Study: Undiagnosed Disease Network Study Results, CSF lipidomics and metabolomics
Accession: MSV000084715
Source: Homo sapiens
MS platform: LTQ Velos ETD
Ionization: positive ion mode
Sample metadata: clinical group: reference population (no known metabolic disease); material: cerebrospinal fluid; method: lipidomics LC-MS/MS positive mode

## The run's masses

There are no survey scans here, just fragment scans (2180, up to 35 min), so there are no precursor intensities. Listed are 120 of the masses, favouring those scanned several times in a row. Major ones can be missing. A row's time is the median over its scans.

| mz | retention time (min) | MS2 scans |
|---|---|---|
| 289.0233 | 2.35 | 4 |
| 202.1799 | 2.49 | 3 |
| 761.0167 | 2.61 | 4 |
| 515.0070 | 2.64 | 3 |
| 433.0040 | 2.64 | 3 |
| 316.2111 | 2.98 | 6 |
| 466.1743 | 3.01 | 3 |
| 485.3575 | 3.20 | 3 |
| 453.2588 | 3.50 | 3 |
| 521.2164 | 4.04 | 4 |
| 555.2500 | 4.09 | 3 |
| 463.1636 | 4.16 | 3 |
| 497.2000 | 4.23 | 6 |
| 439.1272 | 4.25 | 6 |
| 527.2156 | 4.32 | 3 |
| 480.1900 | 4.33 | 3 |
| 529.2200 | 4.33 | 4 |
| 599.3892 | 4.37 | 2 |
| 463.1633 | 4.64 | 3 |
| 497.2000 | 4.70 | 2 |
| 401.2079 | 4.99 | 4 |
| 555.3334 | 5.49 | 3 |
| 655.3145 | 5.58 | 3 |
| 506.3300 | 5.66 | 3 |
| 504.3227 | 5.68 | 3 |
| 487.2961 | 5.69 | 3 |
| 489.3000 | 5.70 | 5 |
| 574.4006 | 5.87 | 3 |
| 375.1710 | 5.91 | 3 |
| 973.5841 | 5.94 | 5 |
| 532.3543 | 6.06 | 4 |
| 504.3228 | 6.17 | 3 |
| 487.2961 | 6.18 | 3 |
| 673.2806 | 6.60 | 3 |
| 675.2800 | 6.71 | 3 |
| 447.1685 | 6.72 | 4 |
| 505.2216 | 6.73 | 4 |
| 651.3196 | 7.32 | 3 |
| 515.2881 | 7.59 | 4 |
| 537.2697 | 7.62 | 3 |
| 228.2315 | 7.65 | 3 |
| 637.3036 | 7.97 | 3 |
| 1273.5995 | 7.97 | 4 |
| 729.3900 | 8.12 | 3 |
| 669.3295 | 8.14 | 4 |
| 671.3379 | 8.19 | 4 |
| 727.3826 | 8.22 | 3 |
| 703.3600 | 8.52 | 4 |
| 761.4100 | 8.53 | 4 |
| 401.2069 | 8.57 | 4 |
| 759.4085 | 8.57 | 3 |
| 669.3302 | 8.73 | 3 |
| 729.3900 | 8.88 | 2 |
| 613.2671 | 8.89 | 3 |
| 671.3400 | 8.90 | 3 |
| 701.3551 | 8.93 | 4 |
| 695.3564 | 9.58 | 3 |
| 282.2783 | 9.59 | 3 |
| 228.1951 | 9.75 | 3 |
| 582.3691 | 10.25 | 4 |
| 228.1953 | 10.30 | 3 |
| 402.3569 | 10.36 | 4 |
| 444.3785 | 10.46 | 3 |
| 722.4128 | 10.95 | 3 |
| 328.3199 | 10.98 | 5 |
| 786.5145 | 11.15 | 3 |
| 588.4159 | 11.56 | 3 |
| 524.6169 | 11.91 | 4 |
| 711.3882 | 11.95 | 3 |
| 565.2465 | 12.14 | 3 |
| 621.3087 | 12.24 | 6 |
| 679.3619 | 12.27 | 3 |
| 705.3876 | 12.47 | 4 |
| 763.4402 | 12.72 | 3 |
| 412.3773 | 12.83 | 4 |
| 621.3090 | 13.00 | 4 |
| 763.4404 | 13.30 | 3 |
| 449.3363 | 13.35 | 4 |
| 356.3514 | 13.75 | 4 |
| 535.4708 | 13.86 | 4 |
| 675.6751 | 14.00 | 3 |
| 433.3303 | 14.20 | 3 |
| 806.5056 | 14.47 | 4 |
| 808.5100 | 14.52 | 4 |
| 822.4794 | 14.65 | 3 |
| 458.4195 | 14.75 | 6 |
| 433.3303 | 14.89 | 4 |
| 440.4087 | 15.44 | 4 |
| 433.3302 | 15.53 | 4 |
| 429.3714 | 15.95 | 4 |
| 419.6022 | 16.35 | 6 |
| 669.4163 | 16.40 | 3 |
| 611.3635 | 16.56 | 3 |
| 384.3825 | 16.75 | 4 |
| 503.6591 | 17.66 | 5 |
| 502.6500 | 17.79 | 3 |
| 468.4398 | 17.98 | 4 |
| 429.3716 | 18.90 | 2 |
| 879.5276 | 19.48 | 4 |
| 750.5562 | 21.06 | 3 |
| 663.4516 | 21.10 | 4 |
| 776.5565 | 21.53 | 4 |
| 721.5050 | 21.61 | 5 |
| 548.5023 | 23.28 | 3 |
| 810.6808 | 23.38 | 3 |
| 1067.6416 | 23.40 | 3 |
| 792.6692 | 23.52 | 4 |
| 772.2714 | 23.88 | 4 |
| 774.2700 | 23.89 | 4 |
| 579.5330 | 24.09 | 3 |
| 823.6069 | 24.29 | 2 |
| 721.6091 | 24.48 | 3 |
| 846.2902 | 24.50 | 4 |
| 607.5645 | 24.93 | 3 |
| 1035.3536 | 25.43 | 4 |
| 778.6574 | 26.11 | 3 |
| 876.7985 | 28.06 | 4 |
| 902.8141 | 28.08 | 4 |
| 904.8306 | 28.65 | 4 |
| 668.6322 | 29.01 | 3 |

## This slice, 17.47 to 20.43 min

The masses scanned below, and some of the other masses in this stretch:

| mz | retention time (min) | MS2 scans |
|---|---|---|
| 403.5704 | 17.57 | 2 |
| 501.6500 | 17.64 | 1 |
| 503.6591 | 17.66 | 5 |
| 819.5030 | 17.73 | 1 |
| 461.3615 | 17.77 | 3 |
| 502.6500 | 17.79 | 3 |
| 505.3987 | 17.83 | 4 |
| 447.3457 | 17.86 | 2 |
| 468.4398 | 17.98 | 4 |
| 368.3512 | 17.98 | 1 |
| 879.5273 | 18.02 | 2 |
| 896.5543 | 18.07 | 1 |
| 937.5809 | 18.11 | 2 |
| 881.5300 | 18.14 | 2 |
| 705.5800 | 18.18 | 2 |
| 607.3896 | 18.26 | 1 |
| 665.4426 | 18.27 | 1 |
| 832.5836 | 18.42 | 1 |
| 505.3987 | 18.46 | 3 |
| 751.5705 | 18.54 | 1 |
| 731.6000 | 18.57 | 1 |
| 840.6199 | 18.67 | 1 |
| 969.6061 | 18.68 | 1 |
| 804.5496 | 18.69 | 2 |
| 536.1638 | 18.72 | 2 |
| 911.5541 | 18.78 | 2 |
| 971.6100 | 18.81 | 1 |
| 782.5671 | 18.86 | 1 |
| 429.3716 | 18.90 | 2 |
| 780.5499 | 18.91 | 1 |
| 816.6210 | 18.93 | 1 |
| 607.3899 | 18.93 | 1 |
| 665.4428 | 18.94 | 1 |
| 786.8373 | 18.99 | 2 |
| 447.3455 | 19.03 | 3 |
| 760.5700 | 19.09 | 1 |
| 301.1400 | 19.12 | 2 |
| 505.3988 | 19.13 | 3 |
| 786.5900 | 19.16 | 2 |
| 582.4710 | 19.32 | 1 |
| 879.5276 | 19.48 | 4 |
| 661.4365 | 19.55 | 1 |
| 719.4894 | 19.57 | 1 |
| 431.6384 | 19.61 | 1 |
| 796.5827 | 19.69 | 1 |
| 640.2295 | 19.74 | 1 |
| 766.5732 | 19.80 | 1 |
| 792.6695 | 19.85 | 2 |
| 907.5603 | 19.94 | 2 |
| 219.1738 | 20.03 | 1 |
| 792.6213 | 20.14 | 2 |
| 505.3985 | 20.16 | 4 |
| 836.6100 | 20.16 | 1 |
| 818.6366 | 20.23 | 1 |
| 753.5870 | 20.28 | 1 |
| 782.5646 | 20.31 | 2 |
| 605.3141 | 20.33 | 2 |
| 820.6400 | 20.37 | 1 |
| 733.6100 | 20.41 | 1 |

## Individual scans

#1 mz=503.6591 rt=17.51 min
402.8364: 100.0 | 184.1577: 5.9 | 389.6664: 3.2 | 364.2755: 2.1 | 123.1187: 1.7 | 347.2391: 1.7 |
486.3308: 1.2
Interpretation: Reads as inorganic or metal-containing ion.

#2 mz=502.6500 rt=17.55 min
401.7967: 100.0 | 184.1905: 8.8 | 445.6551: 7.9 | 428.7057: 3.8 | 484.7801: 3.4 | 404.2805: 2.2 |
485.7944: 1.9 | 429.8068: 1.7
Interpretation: Reads as inorganic or metal-containing ion.

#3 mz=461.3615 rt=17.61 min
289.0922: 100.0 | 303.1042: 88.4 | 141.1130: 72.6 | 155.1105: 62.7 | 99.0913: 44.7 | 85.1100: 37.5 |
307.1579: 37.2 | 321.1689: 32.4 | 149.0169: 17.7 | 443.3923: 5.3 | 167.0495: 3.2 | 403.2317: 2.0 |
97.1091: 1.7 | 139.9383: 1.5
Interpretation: The ion is C29H49O4+. A better scan would help confirm this. Some main peaks are unassigned, so the spectrum may be mixed.

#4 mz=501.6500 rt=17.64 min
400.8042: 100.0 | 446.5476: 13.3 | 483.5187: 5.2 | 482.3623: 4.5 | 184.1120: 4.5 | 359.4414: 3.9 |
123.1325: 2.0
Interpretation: Reads as inorganic or metal-containing ion.

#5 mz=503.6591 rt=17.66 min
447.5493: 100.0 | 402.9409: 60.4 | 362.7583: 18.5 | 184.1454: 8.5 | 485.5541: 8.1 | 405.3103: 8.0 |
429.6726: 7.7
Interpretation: Reads as inorganic or metal-containing ion.

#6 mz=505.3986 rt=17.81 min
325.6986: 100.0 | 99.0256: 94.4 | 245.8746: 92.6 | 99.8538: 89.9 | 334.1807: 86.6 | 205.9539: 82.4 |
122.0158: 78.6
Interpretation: Ion formula probably C30H53N2O4+. A better scan would help confirm this.

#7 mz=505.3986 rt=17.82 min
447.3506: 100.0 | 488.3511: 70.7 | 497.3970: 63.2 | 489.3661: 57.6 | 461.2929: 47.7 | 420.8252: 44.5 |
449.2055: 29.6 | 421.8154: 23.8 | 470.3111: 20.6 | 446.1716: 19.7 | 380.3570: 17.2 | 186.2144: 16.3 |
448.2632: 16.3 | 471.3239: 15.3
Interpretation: Ion formula probably C30H53N2O4+. A better scan would help confirm this. Some main peaks are unassigned, so the spectrum may be mixed.

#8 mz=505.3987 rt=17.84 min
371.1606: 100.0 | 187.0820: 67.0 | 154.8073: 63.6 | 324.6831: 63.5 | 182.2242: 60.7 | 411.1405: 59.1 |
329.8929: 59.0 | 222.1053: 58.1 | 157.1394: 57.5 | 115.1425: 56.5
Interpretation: Ion formula probably C30H53N2O4+. A better scan would help confirm this.

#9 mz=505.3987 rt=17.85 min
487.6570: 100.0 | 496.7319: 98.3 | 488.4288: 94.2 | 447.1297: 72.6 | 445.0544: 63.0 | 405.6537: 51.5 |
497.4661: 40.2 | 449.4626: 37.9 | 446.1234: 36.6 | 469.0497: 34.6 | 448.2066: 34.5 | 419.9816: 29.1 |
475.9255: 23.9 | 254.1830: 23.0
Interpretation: Ion formula probably C30H53N2O4+. A better scan would help confirm this.

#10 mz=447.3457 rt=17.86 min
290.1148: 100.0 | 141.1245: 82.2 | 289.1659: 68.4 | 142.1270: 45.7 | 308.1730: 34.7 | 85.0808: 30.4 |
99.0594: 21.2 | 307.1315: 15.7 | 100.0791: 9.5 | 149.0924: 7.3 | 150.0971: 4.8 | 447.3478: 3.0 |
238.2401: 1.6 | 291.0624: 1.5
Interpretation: Ion formula probably C28H47O4+. A better scan would help confirm this. Some main peaks are unassigned, so the spectrum may be mixed.

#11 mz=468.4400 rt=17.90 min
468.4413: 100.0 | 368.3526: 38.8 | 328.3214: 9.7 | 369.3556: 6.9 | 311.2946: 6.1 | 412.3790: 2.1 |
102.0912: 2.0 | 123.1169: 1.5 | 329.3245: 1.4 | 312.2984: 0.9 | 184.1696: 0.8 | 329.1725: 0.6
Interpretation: Tentatively CCCCCCCCCCCCCCCCCC(=O)OCCN1C(C)(C)CC(O)CC1(C)C or a related isomer (C29H57NO3, [M+H]+). Class: Fatty Acyls.
Peaks:
- 102.0912: C5H12NO+
- 311.2946: C20H39O2+
- 328.3214: C20H42NO2+
- 368.3526: C23H46NO2+
- 412.3790: C25H50NO3+ (C4H8 lost)
- 468.4413: precursor

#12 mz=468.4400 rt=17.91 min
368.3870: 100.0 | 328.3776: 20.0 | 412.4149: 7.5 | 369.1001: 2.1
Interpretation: Ion formula probably C29H58NO3+.

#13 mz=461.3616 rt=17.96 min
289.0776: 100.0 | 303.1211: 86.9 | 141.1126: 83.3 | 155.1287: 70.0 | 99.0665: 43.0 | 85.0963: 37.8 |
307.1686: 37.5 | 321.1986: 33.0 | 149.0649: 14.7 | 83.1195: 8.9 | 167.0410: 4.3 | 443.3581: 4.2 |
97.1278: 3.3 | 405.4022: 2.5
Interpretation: The ion is C29H49O4+. A better scan would help confirm this. Some main peaks are unassigned, so the spectrum may be mixed.

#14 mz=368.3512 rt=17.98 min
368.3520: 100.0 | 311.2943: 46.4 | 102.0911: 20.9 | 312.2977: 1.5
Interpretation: The ion is C23H46NO2+.
Peaks:
- 102.0911: C5H12NO+
- 311.2943: C20H39O2+ (C3H7N lost)
- 368.3520: precursor

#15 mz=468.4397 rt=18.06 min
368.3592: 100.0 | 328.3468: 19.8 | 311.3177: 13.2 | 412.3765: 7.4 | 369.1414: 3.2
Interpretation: Ion formula probably C29H58NO3+. Some main peaks are unassigned, so the spectrum may be mixed.

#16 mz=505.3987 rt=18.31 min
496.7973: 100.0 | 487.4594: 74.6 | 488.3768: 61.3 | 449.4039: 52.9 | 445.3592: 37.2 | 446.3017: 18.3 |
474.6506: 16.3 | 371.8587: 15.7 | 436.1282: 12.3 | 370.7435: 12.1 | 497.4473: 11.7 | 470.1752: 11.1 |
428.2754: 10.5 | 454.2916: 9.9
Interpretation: Ion formula probably C30H53N2O4+. A better scan would help confirm this.

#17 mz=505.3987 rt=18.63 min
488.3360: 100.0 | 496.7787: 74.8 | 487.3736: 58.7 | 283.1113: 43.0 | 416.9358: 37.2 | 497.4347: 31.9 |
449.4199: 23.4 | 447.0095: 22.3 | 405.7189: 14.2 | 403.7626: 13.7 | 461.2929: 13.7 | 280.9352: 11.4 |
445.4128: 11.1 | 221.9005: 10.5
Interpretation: Ion formula probably C30H53N2O4+. A better scan would help confirm this.

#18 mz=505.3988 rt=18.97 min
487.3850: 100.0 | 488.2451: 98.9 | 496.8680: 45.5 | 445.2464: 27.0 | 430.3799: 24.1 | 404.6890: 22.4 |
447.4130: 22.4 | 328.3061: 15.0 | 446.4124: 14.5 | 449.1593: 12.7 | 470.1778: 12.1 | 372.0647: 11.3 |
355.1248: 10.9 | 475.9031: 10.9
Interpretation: Ion formula probably C30H53N2O4+. A better scan would help confirm this.

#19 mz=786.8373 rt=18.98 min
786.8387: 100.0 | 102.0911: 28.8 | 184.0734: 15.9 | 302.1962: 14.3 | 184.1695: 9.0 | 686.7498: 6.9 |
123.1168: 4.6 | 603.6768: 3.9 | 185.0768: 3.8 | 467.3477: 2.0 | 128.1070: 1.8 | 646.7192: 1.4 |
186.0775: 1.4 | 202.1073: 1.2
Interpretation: Small ions: 128.1070 C7H14NO+, 123.1168 C9H15+, 102.0911 C5H12NO+.

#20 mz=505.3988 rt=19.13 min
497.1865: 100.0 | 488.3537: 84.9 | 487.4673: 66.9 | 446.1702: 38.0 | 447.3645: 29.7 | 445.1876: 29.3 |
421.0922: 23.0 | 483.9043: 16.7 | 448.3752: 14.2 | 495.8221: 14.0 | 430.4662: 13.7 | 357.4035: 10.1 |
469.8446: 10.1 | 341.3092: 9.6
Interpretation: Ion formula probably C30H53N2O4+. A better scan would help confirm this. Some main peaks are unassigned, so the spectrum may be mixed.

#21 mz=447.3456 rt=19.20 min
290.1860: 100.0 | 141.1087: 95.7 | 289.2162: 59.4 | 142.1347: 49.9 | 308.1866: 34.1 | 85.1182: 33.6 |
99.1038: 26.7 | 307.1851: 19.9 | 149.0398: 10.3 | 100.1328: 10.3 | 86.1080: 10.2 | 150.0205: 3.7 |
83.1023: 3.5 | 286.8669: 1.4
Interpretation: Ion formula probably C28H47O4+.

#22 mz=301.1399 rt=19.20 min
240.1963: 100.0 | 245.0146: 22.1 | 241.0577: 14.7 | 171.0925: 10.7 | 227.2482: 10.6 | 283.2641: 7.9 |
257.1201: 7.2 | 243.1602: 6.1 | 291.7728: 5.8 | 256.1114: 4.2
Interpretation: The ion is C16H22NaO4+. This ion alone may not settle the call.

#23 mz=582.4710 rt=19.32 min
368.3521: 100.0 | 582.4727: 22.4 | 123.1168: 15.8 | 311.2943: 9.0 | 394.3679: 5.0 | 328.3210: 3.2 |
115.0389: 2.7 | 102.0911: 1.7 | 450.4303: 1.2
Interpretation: The ion is C34H64NO6+.
Peaks:
- 123.1168: C9H15+
- 311.2943: C20H39O2+
- 368.3521: C23H46NO2+
- 394.3679: C25H48NO2+
- 582.4727: precursor

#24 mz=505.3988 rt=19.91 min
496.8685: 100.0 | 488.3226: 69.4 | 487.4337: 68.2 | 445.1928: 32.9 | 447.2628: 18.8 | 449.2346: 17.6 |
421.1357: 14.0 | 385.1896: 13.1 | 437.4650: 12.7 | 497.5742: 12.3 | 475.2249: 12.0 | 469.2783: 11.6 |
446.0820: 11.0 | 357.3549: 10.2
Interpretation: Ion formula probably C30H53N2O4+. A better scan would help confirm this. Some main peaks are unassigned, so the spectrum may be mixed.

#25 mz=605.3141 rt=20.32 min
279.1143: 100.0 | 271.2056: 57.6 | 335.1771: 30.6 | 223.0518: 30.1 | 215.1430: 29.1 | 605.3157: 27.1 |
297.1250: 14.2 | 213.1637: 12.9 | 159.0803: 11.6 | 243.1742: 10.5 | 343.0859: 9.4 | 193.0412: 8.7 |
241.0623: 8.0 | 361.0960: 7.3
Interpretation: Level 2: Bis (2,4-di-tert-butylphenyl) pentaerythritol diphosphite | C33H50O6P2 | [M+H]+ | CC(C)(C)c1ccc(OP2OCC3(CO2)COP(Oc2ccc(C(C)(C)C)cc2C(C)(C)C)OC3)c(C(C)(C)C)c1.
Peaks:
- 159.0803: C11H11O+
- 213.1637: C16H21+
- 215.1430: C15H19O+
- 223.0518: C11H12O3P+
- 243.1742: C17H23O+
- 271.2056: C19H27O+
- 279.1143: C15H20O3P+
- 335.1771: C19H28O3P+
- 605.3157: precursor

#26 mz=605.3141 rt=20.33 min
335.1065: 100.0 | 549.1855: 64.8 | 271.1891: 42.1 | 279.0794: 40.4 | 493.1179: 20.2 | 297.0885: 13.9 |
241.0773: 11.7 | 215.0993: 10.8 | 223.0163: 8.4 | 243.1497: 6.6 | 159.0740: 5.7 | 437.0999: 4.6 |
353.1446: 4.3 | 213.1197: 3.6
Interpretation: The ion is C33H51O6P2+. A better scan would help confirm this.

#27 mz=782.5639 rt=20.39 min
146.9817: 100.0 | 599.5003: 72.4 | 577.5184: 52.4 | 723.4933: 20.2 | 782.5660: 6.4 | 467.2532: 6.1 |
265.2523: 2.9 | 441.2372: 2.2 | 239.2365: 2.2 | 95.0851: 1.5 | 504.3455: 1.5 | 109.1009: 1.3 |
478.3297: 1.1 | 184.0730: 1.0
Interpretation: Lipid PC 34:1 (C42H82NO8P, [M+Na]+); chains and positions are not fixed.
Peaks:
- 146.9817: C2H5NaO4P+
- 467.2532: C23H41NaO6P+
- 577.5184: C37H69O4+
- 599.5003: C37H68NaO4+
- 723.4933: C39H73NaO8P+ (C3H9N lost)
- 782.5660: precursor

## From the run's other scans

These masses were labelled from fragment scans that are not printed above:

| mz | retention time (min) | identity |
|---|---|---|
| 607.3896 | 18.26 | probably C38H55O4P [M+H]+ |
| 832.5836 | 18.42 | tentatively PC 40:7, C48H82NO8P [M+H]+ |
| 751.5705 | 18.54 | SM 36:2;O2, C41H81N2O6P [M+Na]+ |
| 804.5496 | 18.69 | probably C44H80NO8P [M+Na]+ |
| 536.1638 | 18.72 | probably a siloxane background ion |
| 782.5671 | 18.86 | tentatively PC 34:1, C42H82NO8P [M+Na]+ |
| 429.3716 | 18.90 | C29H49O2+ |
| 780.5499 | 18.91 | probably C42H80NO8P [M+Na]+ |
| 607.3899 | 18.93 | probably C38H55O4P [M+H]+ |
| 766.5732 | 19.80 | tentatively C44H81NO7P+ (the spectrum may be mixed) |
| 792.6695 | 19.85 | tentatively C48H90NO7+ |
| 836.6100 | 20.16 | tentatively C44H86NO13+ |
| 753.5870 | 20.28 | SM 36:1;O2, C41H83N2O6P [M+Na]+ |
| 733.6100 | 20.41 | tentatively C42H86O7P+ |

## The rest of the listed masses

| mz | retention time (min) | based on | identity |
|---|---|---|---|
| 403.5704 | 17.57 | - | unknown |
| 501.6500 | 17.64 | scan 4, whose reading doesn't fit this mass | unknown |
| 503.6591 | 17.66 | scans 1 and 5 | probably an inorganic or metal-containing ion |
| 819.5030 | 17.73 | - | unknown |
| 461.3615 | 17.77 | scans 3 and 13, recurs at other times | probably C29H49O4+ (the spectrum may be mixed) (perhaps background, or a peak's tail) |
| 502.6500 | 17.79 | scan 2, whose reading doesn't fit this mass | unknown |
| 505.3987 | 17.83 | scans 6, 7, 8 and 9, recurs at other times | tentatively C30H53N2O4+ (perhaps background, or a peak's tail) |
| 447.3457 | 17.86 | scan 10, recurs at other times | tentatively C28H47O4+ (the spectrum may be mixed) (perhaps background, or a peak's tail) |
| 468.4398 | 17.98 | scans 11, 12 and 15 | tentatively CCCCCCCCCCCCCCCCCC(=O)OCCN1C(C)(C)CC(O)CC1(C)C or an isomer, C29H57NO3 [M+H]+, usually a lab contaminant |
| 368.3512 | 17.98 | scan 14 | C23H46NO2+ |
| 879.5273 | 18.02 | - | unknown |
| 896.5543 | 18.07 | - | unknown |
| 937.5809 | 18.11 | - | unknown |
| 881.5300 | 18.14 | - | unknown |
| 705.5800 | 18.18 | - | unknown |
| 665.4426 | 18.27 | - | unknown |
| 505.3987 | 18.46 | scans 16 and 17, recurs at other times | tentatively C30H53N2O4+ (perhaps background, or a peak's tail) |
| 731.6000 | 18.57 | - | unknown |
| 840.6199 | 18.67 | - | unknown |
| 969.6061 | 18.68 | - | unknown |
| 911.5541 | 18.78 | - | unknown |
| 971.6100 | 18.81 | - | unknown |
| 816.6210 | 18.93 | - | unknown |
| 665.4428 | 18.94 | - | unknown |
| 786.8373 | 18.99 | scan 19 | unknown |
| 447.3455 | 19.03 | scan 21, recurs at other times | tentatively C28H47O4+ (perhaps background, or a peak's tail) |
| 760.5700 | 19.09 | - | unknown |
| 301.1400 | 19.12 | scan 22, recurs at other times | probably C16H22NaO4+ (perhaps background, or a peak's tail) |
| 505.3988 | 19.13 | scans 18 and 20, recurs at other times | tentatively C30H53N2O4+ (perhaps background, or a peak's tail) |
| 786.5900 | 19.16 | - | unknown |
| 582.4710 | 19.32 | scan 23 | C34H64NO6+ |
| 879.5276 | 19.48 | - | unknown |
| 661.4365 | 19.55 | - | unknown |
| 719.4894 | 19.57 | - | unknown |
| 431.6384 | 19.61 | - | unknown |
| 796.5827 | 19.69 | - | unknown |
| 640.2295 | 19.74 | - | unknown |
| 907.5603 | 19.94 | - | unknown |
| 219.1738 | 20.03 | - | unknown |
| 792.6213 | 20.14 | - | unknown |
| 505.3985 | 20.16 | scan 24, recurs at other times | tentatively C30H53N2O4+ (the spectrum may be mixed) (perhaps background, or a peak's tail) |
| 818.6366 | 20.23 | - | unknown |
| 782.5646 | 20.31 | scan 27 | PC 34:1, C42H82NO8P [M+Na]+ |
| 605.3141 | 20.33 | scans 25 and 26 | putatively Bis (2,4-di-tert-butylphenyl) pentaerythritol diphosphite, C33H50O6P2 [M+H]+, usually a lab contaminant |
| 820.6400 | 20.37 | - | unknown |